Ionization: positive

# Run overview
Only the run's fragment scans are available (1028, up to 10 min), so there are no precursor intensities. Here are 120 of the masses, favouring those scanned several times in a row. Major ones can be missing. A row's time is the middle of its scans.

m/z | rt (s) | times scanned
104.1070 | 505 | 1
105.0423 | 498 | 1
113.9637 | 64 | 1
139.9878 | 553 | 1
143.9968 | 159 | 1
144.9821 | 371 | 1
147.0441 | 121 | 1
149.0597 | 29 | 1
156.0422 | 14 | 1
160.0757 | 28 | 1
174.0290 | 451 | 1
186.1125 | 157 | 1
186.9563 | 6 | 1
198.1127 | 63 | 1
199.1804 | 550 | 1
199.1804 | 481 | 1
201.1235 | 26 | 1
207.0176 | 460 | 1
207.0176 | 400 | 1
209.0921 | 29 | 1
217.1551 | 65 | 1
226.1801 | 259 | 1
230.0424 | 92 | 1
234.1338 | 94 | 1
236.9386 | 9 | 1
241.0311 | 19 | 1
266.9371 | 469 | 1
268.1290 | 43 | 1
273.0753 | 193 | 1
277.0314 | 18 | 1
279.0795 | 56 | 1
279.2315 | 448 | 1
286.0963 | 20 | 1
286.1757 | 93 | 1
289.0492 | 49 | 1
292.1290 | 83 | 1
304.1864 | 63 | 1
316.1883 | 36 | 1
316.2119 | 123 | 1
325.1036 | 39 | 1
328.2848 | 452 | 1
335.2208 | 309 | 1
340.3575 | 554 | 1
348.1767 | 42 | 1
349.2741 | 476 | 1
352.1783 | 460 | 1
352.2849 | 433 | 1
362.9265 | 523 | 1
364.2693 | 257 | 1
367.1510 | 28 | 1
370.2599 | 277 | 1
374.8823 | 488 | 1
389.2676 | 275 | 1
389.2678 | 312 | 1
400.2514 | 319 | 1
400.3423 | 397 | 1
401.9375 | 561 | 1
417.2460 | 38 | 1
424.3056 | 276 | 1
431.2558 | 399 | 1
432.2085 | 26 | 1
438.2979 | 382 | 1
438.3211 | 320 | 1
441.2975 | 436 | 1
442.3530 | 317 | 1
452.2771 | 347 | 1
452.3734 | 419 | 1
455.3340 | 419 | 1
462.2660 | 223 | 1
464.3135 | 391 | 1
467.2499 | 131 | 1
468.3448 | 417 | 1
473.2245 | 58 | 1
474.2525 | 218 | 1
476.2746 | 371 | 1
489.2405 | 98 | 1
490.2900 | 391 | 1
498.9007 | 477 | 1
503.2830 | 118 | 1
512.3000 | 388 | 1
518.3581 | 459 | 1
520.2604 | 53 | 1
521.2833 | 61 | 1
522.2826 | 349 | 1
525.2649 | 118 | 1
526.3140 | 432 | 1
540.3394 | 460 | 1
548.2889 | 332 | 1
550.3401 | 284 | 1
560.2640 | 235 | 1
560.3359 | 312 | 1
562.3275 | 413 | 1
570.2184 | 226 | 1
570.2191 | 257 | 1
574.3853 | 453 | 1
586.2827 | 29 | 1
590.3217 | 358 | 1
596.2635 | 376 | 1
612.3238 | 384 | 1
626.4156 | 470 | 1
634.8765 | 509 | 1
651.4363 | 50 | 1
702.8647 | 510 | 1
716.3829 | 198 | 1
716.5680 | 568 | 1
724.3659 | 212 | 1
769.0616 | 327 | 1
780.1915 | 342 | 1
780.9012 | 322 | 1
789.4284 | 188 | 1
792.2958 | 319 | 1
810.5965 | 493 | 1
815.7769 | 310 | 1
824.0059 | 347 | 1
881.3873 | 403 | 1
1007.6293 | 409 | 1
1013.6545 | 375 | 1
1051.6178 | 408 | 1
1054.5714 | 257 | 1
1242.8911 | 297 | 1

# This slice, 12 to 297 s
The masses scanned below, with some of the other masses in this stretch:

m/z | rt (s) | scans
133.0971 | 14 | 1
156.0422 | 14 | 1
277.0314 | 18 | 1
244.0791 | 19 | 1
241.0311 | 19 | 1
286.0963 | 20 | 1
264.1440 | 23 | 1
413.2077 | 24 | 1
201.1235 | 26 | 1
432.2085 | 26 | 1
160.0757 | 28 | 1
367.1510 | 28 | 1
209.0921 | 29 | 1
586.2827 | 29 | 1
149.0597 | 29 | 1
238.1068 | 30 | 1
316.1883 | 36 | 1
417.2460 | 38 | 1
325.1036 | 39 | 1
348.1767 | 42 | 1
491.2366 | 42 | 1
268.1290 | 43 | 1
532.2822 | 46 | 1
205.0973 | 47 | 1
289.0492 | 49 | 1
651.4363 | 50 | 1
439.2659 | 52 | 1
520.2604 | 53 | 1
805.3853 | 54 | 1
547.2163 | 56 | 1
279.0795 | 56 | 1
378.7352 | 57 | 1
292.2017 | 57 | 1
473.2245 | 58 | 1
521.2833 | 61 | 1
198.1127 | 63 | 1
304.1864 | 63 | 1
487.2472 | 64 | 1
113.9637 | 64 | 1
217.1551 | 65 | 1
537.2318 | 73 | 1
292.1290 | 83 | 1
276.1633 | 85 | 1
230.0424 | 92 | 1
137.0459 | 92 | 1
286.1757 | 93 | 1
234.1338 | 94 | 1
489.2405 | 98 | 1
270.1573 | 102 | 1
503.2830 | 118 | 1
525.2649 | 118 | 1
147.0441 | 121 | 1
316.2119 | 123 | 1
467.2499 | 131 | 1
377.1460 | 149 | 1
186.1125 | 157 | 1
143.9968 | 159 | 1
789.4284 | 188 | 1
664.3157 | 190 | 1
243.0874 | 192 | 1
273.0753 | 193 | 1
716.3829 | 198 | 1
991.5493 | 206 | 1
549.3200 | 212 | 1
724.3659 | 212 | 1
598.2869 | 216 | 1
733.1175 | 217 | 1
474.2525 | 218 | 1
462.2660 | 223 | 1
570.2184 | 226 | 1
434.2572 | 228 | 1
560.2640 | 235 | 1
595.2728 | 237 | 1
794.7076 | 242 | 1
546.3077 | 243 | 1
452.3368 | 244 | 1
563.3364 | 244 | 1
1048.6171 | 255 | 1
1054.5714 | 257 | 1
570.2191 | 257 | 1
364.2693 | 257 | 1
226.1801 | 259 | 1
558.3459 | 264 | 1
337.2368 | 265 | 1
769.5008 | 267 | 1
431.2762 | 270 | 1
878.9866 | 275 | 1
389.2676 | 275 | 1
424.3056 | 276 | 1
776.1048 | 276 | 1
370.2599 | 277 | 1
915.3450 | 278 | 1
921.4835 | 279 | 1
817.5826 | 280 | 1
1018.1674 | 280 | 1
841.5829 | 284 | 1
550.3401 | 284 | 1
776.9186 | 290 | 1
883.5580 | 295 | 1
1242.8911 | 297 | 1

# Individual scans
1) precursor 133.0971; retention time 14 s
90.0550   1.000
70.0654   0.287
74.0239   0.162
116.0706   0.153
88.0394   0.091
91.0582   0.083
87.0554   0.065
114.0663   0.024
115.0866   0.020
Likely formula C5H12N2O2 ([M+H]+, ion C5H13N2O2+). Confidence 0.77.
Fragment ions: m/z 70.0654 C4H8N+; m/z 74.0239 C2H4NO2+; m/z 87.0554 C3H7N2O+; m/z 88.0394 C3H6NO2+; m/z 90.0550 C3H8NO2+; m/z 116.0706 C5H10NO2+

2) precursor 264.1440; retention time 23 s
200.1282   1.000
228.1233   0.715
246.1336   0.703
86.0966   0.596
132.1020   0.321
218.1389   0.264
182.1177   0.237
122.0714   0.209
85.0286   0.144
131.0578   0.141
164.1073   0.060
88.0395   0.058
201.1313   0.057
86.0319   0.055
Level 3: related to the [M+H]+ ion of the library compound, CC(C)(C)C(N)C(=O)OCC(=O)C(O)C(O)C(O)CO, with -CH2O (-30.0106 Da). Formula C11H21NO6, [M+H]+. The scaffold is a hypothesis.
Fragment ions: m/z 85.0286 C4H5O2+; m/z 86.0966 C5H12N+; m/z 132.1020 C6H14NO2+; m/z 164.1073 C10H14NO+; m/z 182.1177 C10H16NO2+; m/z 200.1282 C10H18NO3+; m/z 218.1389 C10H20NO4+; m/z 228.1233 C11H18NO4+; m/z 246.1336 C11H20NO5+

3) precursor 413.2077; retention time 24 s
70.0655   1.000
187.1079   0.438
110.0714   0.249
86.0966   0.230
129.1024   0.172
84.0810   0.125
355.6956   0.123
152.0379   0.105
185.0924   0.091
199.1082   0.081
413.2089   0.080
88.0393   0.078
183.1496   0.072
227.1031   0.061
Low-mass fragments fit 129.1024 C6H13N2O+, 110.0714 C5H8N3+, 88.0393 C3H6NO2+, 86.0966 C5H12N+, 84.0810 C5H10N+, 70.0655 C4H8N+. No formula scored well. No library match.

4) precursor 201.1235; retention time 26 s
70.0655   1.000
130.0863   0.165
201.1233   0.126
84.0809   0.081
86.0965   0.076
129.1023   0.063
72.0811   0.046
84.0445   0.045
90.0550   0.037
The ion is C9H17N2O3+. Confidence 0.99.
Fragment ions: m/z 70.0655 C4H8N+; m/z 72.0811 C4H10N+; m/z 84.0445 C4H6NO+; m/z 84.0809 C5H10N+; m/z 86.0965 C5H12N+; m/z 129.1023 C6H13N2O+; m/z 130.0863 C6H12NO2+; m/z 201.1233 C9H17N2O3+ (precursor)

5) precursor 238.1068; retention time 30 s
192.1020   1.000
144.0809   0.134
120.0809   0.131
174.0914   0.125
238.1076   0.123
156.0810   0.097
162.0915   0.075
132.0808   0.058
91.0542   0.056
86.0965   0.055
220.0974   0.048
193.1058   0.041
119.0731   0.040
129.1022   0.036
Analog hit: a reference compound | O=C(O)C(Cc1ccccc1)NCC(O)CO | [M+H]+ | delta -2.0157 | -H2. Likely C12H15NO4, observed as [M+H]+. Most simply two fewer hydrogens (one more ring or double bond), position undetermined. The scaffold is a hypothesis.
Fragment ions: m/z 91.0542 C7H7+; m/z 120.0809 C8H10N+; m/z 132.0808 C9H10N+; m/z 144.0809 C10H10N+; m/z 156.0810 C11H10N+; m/z 174.0914 C11H12NO+; m/z 192.1020 C11H14NO2+; m/z 220.0974 C12H14NO3+; m/z 238.1076 C12H16NO4+ (precursor)

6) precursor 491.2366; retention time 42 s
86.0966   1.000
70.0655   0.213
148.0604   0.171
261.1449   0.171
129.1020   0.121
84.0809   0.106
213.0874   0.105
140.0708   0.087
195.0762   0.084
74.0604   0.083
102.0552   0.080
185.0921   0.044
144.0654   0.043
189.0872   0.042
Likely formula C20H34N4O10 ([M+H]+, ion C20H35N4O10+). Confidence 0.97. Class: Polypeptides.
Fragment ions: m/z 70.0655 C4H8N+; m/z 74.0604 C3H8NO+; m/z 84.0809 C5H10N+; m/z 86.0966 C5H12N+; m/z 102.0552 C4H8NO2+; m/z 129.1020 C6H13N2O+; m/z 140.0708 C7H10NO2+; m/z 144.0654 C6H10NO3+; m/z 148.0604 C5H10NO4+; m/z 185.0921 C8H13N2O3+; m/z 189.0872 C7H13N2O4+; m/z 195.0762 C9H11N2O3+; m/z 213.0874 C9H13N2O4+; m/z 261.1449 C11H21N2O5+

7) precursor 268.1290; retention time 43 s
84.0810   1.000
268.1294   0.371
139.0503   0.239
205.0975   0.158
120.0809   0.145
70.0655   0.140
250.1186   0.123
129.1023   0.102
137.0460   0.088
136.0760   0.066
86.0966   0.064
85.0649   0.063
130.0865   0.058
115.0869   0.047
Likely formula C12H17N3O4 ([M+H]+, ion C12H18N3O4+). Confidence 0.97.
Fragment ions: m/z 70.0655 C4H8N+; m/z 84.0810 C5H10N+; m/z 85.0649 C5H9O+; m/z 86.0966 C5H12N+; m/z 115.0869 C5H11N2O+; m/z 120.0809 C8H10N+; m/z 129.1023 C6H13N2O+; m/z 130.0865 C6H12NO2+; m/z 136.0760 C8H10NO+; m/z 139.0503 C6H7N2O2+; m/z 205.0975 C11H13N2O2+; m/z 250.1186 C12H16N3O3+; m/z 268.1294 C12H18N3O4+ (precursor)
Candidates for C12H17N3O4 [M+H]+, with the chance of each: NCCCCC(NC(=O)c1ccc[nH]c1=O)C(=O)O (in silico) (0.18); NCCCCC(NC(=O)c1ncccc1O)C(=O)O (in silico) (0.04); none of these (0.78)

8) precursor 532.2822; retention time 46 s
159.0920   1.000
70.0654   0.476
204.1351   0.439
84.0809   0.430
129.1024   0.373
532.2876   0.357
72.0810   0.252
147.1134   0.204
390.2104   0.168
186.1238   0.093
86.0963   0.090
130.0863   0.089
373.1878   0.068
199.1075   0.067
Low-mass fragments fit 159.0920 C10H11N2+, 130.0863 C6H12NO2+, 129.1024 C6H13N2O+, 86.0963 C5H12N+, 84.0809 C5H10N+, 72.0810 C4H10N+, 70.0654 C4H8N+. No formula scored well. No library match.

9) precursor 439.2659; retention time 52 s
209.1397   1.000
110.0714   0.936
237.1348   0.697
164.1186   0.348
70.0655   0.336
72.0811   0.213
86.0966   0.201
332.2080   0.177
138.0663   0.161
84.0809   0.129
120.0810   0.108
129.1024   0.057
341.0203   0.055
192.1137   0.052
Likely formula C20H34N6O5 ([M+H]+, ion C20H35N6O5+). Confidence 0.97.
Fragment ions: m/z 70.0655 C4H8N+; m/z 72.0811 C4H10N+; m/z 84.0809 C5H10N+; m/z 86.0966 C5H12N+; m/z 110.0714 C5H8N3+; m/z 120.0810 C8H10N+; m/z 129.1024 C6H13N2O+; m/z 138.0663 C6H8N3O+; m/z 164.1186 C9H14N3+; m/z 192.1137 C10H14N3O+; m/z 209.1397 C10H17N4O+; m/z 237.1348 C11H17N4O2+; m/z 332.2080 C17H26N5O2+

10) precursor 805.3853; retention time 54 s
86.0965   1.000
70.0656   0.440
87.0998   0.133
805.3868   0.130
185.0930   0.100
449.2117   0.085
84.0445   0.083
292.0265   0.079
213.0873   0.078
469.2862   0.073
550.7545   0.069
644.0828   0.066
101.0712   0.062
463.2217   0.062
Low-mass fragments fit 101.0712 C4H9N2O+, 86.0965 C5H12N+, 84.0445 C4H6NO+, 70.0656 C4H8N+. No formula scored well. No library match.

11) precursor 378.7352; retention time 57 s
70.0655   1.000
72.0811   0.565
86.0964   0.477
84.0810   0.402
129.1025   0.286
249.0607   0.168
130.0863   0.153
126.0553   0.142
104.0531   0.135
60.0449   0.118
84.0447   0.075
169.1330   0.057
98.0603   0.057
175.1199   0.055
Low-mass fragments fit 130.0863 C6H12NO2+, 129.1025 C6H13N2O+, 126.0553 C6H8NO2+, 98.0603 C5H8NO+, 86.0964 C5H12N+, 84.0810 C5H10N+, 84.0447 C4H6NO+, 72.0811 C4H10N+, 70.0655 C4H8N+, 60.0449 C2H6NO+. No formula scored well. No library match.

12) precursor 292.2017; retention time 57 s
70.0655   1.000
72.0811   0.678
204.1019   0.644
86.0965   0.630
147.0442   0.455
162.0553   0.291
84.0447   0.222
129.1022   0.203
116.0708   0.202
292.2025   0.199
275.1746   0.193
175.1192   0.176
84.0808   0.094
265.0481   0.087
Tentative composition C16H26N3O2+. Confidence 0.76.
Fragment ions: m/z 70.0655 C4H8N+; m/z 72.0811 C4H10N+; m/z 84.0447 C4H6NO+; m/z 84.0808 C5H10N+; m/z 86.0965 C5H12N+; m/z 116.0708 C5H10NO2+; m/z 129.1022 C6H13N2O+; m/z 147.0442 C9H7O2+; m/z 162.0553 C9H8NO2+; m/z 204.1019 C12H14NO2+; m/z 275.1746 C16H23N2O2+; m/z 292.2025 C16H26N3O2+ (precursor)

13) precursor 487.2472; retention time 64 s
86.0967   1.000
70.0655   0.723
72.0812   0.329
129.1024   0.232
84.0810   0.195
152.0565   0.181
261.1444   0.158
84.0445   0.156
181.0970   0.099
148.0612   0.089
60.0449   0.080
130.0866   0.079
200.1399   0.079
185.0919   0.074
Low-mass fragments fit 130.0866 C6H12NO2+, 129.1024 C6H13N2O+, 86.0967 C5H12N+, 84.0810 C5H10N+, 84.0445 C4H6NO+, 72.0812 C4H10N+, 70.0655 C4H8N+, 60.0449 C2H6NO+. Candidate ion formulas, none certain: C23H39N2O7S+, score 0.16. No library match.

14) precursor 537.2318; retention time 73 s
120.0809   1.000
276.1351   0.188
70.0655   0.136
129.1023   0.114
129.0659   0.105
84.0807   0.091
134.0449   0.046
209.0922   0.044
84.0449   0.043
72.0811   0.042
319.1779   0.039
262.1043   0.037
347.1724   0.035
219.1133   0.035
Likely formula C23H32N6O9 ([M+H]+, ion C23H33N6O9+). Confidence 0.95.
Fragment ions: m/z 70.0655 C4H8N+; m/z 72.0811 C4H10N+; m/z 84.0449 C4H6NO+; m/z 84.0807 C5H10N+; m/z 120.0809 C8H10N+; m/z 129.0659 C5H9N2O2+; m/z 129.1023 C6H13N2O+; m/z 134.0449 C4H8NO4+; m/z 209.0922 C10H13N2O3+; m/z 276.1351 C14H18N3O3+

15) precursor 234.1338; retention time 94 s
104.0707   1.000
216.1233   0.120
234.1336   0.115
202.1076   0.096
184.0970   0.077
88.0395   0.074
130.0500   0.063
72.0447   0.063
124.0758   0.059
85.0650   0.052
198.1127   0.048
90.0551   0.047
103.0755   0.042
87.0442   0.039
Tentatively Methyl pantothenate, COC(=O)CCNC(=O)C(O)C(C)(C)CO (C10H19NO5, [M+H]+). Confidence 0.65. Class: Carboxylic acids and derivatives.
Fragment ions: m/z 72.0447 C3H6NO+; m/z 85.0650 C5H9O+; m/z 88.0395 C3H6NO2+; m/z 90.0551 C3H8NO2+; m/z 103.0755 C5H11O2+; m/z 104.0707 C4H10NO2+; m/z 124.0758 C7H10NO+; m/z 130.0500 C5H8NO3+; m/z 184.0970 C9H14NO3+; m/z 198.1127 C10H16NO3+; m/z 202.1076 C9H16NO4+; m/z 216.1233 C10H18NO4+; m/z 234.1336 C10H20NO5+ (precursor)
Candidates for C10H19NO5 [M+H]+, with the chance of each: Methyl pantothenate, COC(=O)CCNC(=O)C(O)C(C)(C)CO (0.65); none of these (0.35)

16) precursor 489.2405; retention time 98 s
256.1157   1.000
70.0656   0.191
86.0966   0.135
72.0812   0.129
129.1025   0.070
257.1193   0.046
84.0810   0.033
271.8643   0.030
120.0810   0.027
Elutes with scan 15, and the two masses fit one molecule, C10H19NO5, as [M+H]+ there and [2M+Na]+ here. Going by this scan only: Low-mass fragments fit 129.1025 C6H13N2O+, 86.0966 C5H12N+, 72.0812 C4H10N+, 70.0656 C4H8N+. Candidate ion formulas, none certain: C17H37N4O12+, score 0.22; C26H37N2O5S+, score 0.13. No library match.

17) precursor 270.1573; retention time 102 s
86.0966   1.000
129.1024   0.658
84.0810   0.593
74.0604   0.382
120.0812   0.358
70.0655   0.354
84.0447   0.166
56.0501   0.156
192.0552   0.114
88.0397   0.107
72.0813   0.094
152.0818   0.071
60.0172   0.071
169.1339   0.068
Low-mass fragments fit 169.1339 C9H17N2O+, 152.0818 C7H10N3O+, 129.1024 C6H13N2O+, 120.0812 C8H10N+, 86.0966 C5H12N+, 84.0810 C5H10N+, 84.0447 C4H6NO+, 74.0604 C3H8NO+, 72.0813 C4H10N+, 70.0655 C4H8N+, 56.0501 C3H6N+. No formula scored well. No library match.

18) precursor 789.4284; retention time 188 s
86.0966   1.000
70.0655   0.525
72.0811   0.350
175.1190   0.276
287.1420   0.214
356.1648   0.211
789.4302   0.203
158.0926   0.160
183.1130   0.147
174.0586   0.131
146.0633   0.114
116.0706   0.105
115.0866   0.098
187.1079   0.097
Tentative composition C33H61N10O10S+. Confidence 0.71.
Fragment ions: m/z 70.0655 C4H8N+; m/z 72.0811 C4H10N+; m/z 86.0966 C5H12N+; m/z 115.0866 C5H11N2O+; m/z 116.0706 C5H10NO2+; m/z 146.0633 C6H12NOS+; m/z 158.0926 C6H12N3O2+; m/z 174.0586 C7H12NO2S+; m/z 175.1190 C6H15N4O2+; m/z 187.1079 C8H15N2O3+; m/z 789.4302 C33H61N10O10S+ (precursor)

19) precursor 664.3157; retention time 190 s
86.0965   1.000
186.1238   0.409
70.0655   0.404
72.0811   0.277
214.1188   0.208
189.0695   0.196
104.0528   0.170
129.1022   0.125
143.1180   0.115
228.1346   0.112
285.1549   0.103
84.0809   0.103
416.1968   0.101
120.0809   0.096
Likely formula C27H49N7O8S2 ([M+H]+, ion C27H50N7O8S2+). Confidence 0.90.
Fragment ions: m/z 70.0655 C4H8N+; m/z 72.0811 C4H10N+; m/z 84.0809 C5H10N+; m/z 86.0965 C5H12N+; m/z 104.0528 C4H10NS+; m/z 120.0809 C8H10N+; m/z 129.1022 C6H13N2O+; m/z 143.1180 C7H15N2O+; m/z 186.1238 C8H16N3O2+; m/z 214.1188 C9H16N3O3+; m/z 228.1346 C10H18N3O3+; m/z 416.1968 C17H30N5O5S+
Candidates for C27H49N7O8S2 [M+H]+, with the chance of each: CCC(C)C(NC(=O)CNC(=O)C(N)CCSC)C(=O)NC(CC(N)=O)C(=O)NC(C(=O)NC(CCSC)C(=O)O)C(C)C (in silico) (0.12); none of these (0.88)

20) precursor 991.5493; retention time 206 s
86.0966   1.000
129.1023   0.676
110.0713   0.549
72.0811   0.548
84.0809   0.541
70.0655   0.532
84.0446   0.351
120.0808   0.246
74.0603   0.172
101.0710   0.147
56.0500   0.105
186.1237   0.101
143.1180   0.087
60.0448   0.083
Low-mass fragments fit 143.1180 C7H15N2O+, 129.1023 C6H13N2O+, 120.0808 C8H10N+, 110.0713 C5H8N3+, 101.0710 C4H9N2O+, 86.0966 C5H12N+, 84.0809 C5H10N+, 84.0446 C4H6NO+, 74.0603 C3H8NO+, 72.0811 C4H10N+, 70.0655 C4H8N+, 60.0448 C2H6NO+, 56.0500 C3H6N+. No formula scored well. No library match.

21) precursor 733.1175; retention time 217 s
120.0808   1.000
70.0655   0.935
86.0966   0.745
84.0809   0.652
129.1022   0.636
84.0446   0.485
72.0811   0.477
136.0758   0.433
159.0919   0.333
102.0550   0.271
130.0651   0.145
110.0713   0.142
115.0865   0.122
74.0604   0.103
Low-mass fragments fit 159.0919 C10H11N2+, 136.0758 C8H10NO+, 130.0651 C9H8N+, 129.1022 C6H13N2O+, 120.0808 C8H10N+, 115.0865 C5H11N2O+, 110.0713 C5H8N3+, 102.0550 C4H8NO2+, 86.0966 C5H12N+, 84.0809 C5H10N+, 84.0446 C4H6NO+, 74.0604 C3H8NO+, 72.0811 C4H10N+, 70.0655 C4H8N+. No formula scored well. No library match.

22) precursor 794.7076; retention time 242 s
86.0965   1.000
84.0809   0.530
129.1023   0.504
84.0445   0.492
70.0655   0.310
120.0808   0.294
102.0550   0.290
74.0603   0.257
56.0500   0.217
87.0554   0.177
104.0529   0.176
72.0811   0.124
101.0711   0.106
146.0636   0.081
Low-mass fragments fit 129.1023 C6H13N2O+, 120.0808 C8H10N+, 102.0550 C4H8NO2+, 101.0711 C4H9N2O+, 87.0554 C3H7N2O+, 86.0965 C5H12N+, 84.0809 C5H10N+, 84.0445 C4H6NO+, 74.0603 C3H8NO+, 72.0811 C4H10N+, 70.0655 C4H8N+, 56.0500 C3H6N+. No formula scored well. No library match.

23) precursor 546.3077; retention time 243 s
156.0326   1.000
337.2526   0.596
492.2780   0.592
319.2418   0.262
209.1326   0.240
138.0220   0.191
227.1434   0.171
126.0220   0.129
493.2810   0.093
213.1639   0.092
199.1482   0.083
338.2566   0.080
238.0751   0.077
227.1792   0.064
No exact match. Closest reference: Cys-CA, CC(CCC(=O)NC(CS)C(=O)O)C1CCC2C3C(O)CC4CC(O)CCC4(C)C3CC(O)C12C ([M+H]+ 512.3040), shifted by +34.0055 (+H2O2). That gives C27H47NO8S ([M+H]+). Likely change: two hydroxyls across a double bond. The scaffold is a hypothesis.
Fragment ions: m/z 156.0326 C3H10NO4S+; m/z 199.1482 C15H19+; m/z 209.1326 C16H17+; m/z 213.1639 C16H21+; m/z 227.1434 C16H19O+; m/z 227.1792 C17H23+; m/z 238.0751 C8H16NO5S+; m/z 319.2418 C24H31+; m/z 337.2526 C24H33O+; m/z 492.2780 C27H42NO5S+

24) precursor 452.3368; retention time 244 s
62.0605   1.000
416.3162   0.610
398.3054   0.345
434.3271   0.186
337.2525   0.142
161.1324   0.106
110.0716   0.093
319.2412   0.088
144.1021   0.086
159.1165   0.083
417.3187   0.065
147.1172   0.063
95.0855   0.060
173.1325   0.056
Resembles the [M+H]+ spectrum of Ala-aMCA (CC(NC(=O)CCC(C)C1CCC2C3C(O)C(O)C4CC(O)CCC4(C)C3CCC12C)C(=O)O, m/z 480.3320); the precursor differs by -CO. That gives C26H45NO5 ([M+H]+). Treat the relationship as a lead only.
Fragment ions: m/z 62.0605 C2H8NO+; m/z 95.0855 C7H11+; m/z 144.1021 C7H14NO2+; m/z 147.1172 C11H15+; m/z 159.1165 C12H15+; m/z 161.1324 C12H17+; m/z 173.1325 C13H17+; m/z 319.2412 C24H31+; m/z 337.2525 C24H33O+; m/z 398.3054 C26H40NO2+; m/z 416.3162 C26H42NO3+; m/z 434.3271 C26H44NO4+

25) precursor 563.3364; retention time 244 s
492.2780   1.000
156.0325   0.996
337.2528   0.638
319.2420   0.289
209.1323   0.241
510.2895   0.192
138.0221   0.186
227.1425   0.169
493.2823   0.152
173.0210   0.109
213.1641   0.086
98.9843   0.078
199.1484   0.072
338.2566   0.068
Comes out with scan 23, and the two masses fit one molecule, C27H47NO8S, as [M+H]+ there and [M+NH4]+ here. Tentatively CC(CCC(=O)NC(CO)CS(=O)(=O)O)C1CCC2C3C(O)CC4CC(O)CCC4(C)C3CC(O)C12C (C27H47NO8S, [M+NH4]+). Confidence 0.53.
Fragment ions: m/z 138.0221 C3H8NO3S+; m/z 156.0325 C3H10NO4S+; m/z 199.1484 C15H19+; m/z 213.1641 C16H21+; m/z 227.1425 C16H19O+; m/z 492.2780 C27H42NO5S+; m/z 510.2895 C27H44NO6S+
Candidates for C27H47NO8S [M+NH4]+, with the chance of each: CC(CCC(=O)NC(CO)CS(=O)(=O)O)C1CCC2C3C(O)CC4CC(O)CCC4(C)C3CC(O)C12C (0.53); CC(CCC(=O)NCC(O)CS(=O)(=O)O)C1CCC2C3C(O)CC4CC(O)CCC4(C)C3CC(O)C12C (in silico) (0.06); none of these (0.41)

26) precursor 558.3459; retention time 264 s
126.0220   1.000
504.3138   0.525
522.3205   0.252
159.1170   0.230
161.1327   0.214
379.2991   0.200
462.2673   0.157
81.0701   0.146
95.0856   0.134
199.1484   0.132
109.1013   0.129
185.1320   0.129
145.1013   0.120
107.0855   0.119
Likely formula C29H51NO7S ([M+H]+, ion C29H52NO7S+). Confidence 0.97. Class: Steroids and steroid derivatives.
Fragment ions: m/z 81.0701 C6H9+; m/z 95.0856 C7H11+; m/z 107.0855 C8H11+; m/z 109.1013 C8H13+; m/z 126.0220 C2H8NO3S+; m/z 145.1013 C11H13+; m/z 159.1170 C12H15+; m/z 161.1327 C12H17+; m/z 185.1320 C14H17+; m/z 199.1484 C15H19+; m/z 379.2991 C27H39O+; m/z 462.2673 C26H40NO4S+; m/z 504.3138 C29H46NO4S+

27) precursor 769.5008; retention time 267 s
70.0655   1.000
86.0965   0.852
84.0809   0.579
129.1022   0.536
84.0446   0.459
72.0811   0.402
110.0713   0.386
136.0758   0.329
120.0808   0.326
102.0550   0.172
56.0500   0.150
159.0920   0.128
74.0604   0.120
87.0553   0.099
Low-mass fragments fit 159.0920 C10H11N2+, 136.0758 C8H10NO+, 129.1022 C6H13N2O+, 120.0808 C8H10N+, 110.0713 C5H8N3+, 102.0550 C4H8NO2+, 87.0553 C3H7N2O+, 86.0965 C5H12N+, 84.0809 C5H10N+, 84.0446 C4H6NO+, 74.0604 C3H8NO+, 72.0811 C4H10N+, 70.0655 C4H8N+, 56.0500 C3H6N+. No formula scored well. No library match.

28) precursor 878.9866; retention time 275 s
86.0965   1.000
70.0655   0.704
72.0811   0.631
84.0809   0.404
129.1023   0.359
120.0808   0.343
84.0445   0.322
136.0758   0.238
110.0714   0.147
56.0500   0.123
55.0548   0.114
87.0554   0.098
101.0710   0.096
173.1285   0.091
Low-mass fragments fit 173.1285 C8H17N2O2+, 136.0758 C8H10NO+, 129.1023 C6H13N2O+, 120.0808 C8H10N+, 110.0714 C5H8N3+, 101.0710 C4H9N2O+, 87.0554 C3H7N2O+, 86.0965 C5H12N+, 84.0809 C5H10N+, 84.0445 C4H6NO+, 72.0811 C4H10N+, 70.0655 C4H8N+, 56.0500 C3H6N+, 55.0548 C4H7+. No formula scored well. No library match.

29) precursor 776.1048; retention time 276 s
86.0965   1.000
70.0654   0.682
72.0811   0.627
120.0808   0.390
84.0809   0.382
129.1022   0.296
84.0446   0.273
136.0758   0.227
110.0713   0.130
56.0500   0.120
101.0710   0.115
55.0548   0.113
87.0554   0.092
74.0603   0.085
Low-mass fragments fit 136.0758 C8H10NO+, 129.1022 C6H13N2O+, 120.0808 C8H10N+, 110.0713 C5H8N3+, 101.0710 C4H9N2O+, 87.0554 C3H7N2O+, 86.0965 C5H12N+, 84.0809 C5H10N+, 84.0446 C4H6NO+, 74.0603 C3H8NO+, 72.0811 C4H10N+, 70.0654 C4H8N+, 56.0500 C3H6N+, 55.0548 C4H7+. No formula scored well. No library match.

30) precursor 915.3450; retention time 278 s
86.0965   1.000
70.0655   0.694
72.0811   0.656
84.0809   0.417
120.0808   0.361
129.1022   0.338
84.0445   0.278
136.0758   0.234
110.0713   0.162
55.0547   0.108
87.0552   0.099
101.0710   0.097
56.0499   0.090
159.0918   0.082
Low-mass fragments fit 159.0918 C10H11N2+, 136.0758 C8H10NO+, 129.1022 C6H13N2O+, 120.0808 C8H10N+, 110.0713 C5H8N3+, 101.0710 C4H9N2O+, 87.0552 C3H7N2O+, 86.0965 C5H12N+, 84.0809 C5H10N+, 84.0445 C4H6NO+, 72.0811 C4H10N+, 70.0655 C4H8N+, 56.0499 C3H6N+, 55.0547 C4H7+. No formula scored well. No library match.

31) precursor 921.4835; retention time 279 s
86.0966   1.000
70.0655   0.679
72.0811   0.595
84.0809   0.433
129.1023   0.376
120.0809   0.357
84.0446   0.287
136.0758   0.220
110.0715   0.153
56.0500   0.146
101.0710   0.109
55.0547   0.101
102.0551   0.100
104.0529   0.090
Low-mass fragments fit 136.0758 C8H10NO+, 129.1023 C6H13N2O+, 120.0809 C8H10N+, 110.0715 C5H8N3+, 102.0551 C4H8NO2+, 101.0710 C4H9N2O+, 86.0966 C5H12N+, 84.0809 C5H10N+, 84.0446 C4H6NO+, 72.0811 C4H10N+, 70.0655 C4H8N+, 56.0500 C3H6N+, 55.0547 C4H7+. No formula scored well. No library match.

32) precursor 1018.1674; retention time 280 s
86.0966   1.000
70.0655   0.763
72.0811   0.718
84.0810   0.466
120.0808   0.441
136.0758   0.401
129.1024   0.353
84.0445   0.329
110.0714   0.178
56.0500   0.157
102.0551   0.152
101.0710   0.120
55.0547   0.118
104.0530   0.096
Low-mass fragments fit 136.0758 C8H10NO+, 129.1024 C6H13N2O+, 120.0808 C8H10N+, 110.0714 C5H8N3+, 102.0551 C4H8NO2+, 101.0710 C4H9N2O+, 86.0966 C5H12N+, 84.0810 C5H10N+, 84.0445 C4H6NO+, 72.0811 C4H10N+, 70.0655 C4H8N+, 56.0500 C3H6N+, 55.0547 C4H7+. No formula scored well. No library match.

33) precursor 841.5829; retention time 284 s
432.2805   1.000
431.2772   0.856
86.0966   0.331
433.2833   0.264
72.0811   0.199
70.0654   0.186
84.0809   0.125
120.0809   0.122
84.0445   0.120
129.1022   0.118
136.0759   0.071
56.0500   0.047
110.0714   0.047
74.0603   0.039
Low-mass fragments fit 136.0759 C8H10NO+, 129.1022 C6H13N2O+, 120.0809 C8H10N+, 86.0966 C5H12N+, 84.0809 C5H10N+, 84.0445 C4H6NO+, 72.0811 C4H10N+, 70.0654 C4H8N+. No formula scored well. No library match.

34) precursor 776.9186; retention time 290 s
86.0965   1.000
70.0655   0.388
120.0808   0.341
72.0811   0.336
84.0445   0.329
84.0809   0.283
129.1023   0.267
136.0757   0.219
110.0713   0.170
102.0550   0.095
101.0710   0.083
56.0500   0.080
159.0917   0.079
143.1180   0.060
Low-mass fragments fit 159.0917 C10H11N2+, 143.1180 C7H15N2O+, 136.0757 C8H10NO+, 129.1023 C6H13N2O+, 120.0808 C8H10N+, 110.0713 C5H8N3+, 102.0550 C4H8NO2+, 101.0710 C4H9N2O+, 86.0965 C5H12N+, 84.0809 C5H10N+, 84.0445 C4H6NO+, 72.0811 C4H10N+, 70.0655 C4H8N+, 56.0500 C3H6N+. No formula scored well. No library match.

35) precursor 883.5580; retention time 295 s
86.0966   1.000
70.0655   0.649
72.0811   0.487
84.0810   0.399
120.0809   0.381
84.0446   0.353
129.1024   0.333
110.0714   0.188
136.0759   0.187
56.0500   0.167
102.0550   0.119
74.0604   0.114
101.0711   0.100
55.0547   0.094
Low-mass fragments fit 136.0759 C8H10NO+, 129.1024 C6H13N2O+, 120.0809 C8H10N+, 110.0714 C5H8N3+, 102.0550 C4H8NO2+, 101.0711 C4H9N2O+, 86.0966 C5H12N+, 84.0810 C5H10N+, 84.0446 C4H6NO+, 74.0604 C3H8NO+, 72.0811 C4H10N+, 70.0655 C4H8N+, 56.0500 C3H6N+, 55.0547 C4H7+. No formula scored well. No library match.

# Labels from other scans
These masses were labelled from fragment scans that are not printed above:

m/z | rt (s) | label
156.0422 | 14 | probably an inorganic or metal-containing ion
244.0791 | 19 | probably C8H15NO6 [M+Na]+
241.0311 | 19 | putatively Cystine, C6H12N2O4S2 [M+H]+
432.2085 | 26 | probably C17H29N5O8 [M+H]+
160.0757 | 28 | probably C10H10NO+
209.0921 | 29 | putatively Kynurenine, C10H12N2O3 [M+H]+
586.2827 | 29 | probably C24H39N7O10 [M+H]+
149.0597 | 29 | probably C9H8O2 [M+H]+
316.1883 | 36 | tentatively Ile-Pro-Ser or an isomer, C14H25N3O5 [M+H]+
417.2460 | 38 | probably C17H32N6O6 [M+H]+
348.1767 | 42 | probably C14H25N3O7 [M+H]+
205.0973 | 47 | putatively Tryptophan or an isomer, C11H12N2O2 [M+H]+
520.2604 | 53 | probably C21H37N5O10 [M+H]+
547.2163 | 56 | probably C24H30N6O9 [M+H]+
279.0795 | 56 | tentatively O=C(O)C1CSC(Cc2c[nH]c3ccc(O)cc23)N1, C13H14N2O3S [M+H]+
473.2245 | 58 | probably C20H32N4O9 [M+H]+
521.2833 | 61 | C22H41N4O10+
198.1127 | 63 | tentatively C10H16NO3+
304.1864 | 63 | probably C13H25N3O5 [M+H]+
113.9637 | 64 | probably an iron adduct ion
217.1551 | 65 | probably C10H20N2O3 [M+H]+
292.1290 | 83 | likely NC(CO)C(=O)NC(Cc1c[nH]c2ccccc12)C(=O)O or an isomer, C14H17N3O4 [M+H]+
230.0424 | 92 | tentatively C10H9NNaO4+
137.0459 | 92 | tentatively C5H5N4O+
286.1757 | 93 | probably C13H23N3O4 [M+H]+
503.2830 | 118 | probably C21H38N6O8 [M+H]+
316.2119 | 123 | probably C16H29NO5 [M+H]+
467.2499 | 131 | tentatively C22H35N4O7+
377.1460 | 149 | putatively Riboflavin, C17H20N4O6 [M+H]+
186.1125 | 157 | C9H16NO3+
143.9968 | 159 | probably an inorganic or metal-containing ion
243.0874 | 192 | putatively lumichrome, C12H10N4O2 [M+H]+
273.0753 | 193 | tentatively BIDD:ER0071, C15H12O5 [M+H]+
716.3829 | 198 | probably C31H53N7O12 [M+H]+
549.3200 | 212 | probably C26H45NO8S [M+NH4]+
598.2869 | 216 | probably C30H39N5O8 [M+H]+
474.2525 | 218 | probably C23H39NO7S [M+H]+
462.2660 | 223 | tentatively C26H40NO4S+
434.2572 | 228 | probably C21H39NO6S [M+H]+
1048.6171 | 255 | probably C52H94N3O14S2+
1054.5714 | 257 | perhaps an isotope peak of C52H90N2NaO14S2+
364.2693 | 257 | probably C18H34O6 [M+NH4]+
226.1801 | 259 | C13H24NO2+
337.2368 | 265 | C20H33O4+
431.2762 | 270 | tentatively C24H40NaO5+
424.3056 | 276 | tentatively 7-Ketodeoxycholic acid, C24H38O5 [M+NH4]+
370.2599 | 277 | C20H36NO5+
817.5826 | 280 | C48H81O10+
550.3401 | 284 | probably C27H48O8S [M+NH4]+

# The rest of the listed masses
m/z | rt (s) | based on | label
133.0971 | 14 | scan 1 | probably C5H12N2O2 [M+H]+
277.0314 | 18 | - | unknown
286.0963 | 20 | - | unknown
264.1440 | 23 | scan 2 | probably C11H21NO6 [M+H]+
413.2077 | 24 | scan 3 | unknown
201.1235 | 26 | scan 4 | C9H17N2O3+
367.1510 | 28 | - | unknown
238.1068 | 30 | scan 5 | probably C12H15NO4 [M+H]+
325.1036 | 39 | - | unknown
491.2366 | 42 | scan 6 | probably C20H34N4O10 [M+H]+
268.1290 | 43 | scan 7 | probably C12H17N3O4 [M+H]+
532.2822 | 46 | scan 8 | unknown
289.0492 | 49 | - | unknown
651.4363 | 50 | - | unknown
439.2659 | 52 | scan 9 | probably C20H34N6O5 [M+H]+
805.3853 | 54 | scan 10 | unknown
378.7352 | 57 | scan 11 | unknown
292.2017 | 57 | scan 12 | tentatively C16H26N3O2+
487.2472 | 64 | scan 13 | unknown
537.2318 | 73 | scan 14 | probably C23H32N6O9 [M+H]+
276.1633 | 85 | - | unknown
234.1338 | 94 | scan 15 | tentatively Methyl pantothenate, C10H19NO5 [M+H]+
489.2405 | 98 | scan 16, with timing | probably [2M+Na]+ of the molecule that gives 234.1338 (tentatively Methyl pantothenate)
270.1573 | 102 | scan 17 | unknown
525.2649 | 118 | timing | probably [M+Na]+ of the molecule that gives 503.2830 (C21H38N6O8)
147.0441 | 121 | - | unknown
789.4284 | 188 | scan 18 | tentatively C33H61N10O10S+
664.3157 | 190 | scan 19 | probably C27H49N7O8S2 [M+H]+
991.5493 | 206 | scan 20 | unknown
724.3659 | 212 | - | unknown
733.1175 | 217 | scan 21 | unknown
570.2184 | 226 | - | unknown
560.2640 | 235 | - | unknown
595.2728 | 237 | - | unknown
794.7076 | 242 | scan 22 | unknown
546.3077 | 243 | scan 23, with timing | probably [M+H]+ of the molecule that gives 563.3364 (C27H47NO8S)
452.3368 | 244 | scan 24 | probably C26H45NO5 [M+H]+
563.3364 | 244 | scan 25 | tentatively CC(CCC(=O)NC(CO)CS(=O)(=O)O)C1CCC2C3C(O)CC4CC(O)CCC4(C)C3CC(O)C12C, C27H47NO8S [M+NH4]+
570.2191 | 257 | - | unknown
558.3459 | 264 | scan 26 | probably C29H51NO7S [M+H]+
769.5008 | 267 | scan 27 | unknown
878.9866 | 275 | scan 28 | unknown
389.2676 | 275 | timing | probably [M+H-H2O]+ of the molecule that gives 424.3056 (tentatively 7-Ketodeoxycholic acid)
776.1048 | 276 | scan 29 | unknown
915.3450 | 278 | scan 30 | unknown
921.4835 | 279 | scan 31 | unknown
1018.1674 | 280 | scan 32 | unknown
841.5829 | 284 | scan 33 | unknown
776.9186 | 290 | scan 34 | unknown
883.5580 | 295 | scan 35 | unknown
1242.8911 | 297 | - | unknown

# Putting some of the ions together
- At 94 s, 2 masses probably come from one molecule, tentatively Methyl pantothenate (C10H19NO5): 234.1338 [M+H]+ and 489.2405 [2M+Na]+.
- At 118 s, 2 masses probably come from one molecule, C21H38N6O8: 503.2830 [M+H]+ and 525.2649 [M+Na]+.
- At 244 s, 2 masses probably come from one molecule, tentatively CC(CCC(=O)NC(CO)CS(=O)(=O)O)C1CCC2C3C(O)CC4CC(O)CCC4(C)C3CC(O)C12C (C27H47NO8S): 563.3364 [M+NH4]+ and 546.3077 [M+H]+.
- At 276 s, 2 masses probably come from one molecule, tentatively 7-Ketodeoxycholic acid (C24H38O5): 424.3056 [M+NH4]+ and 389.2676 [M+H-H2O]+.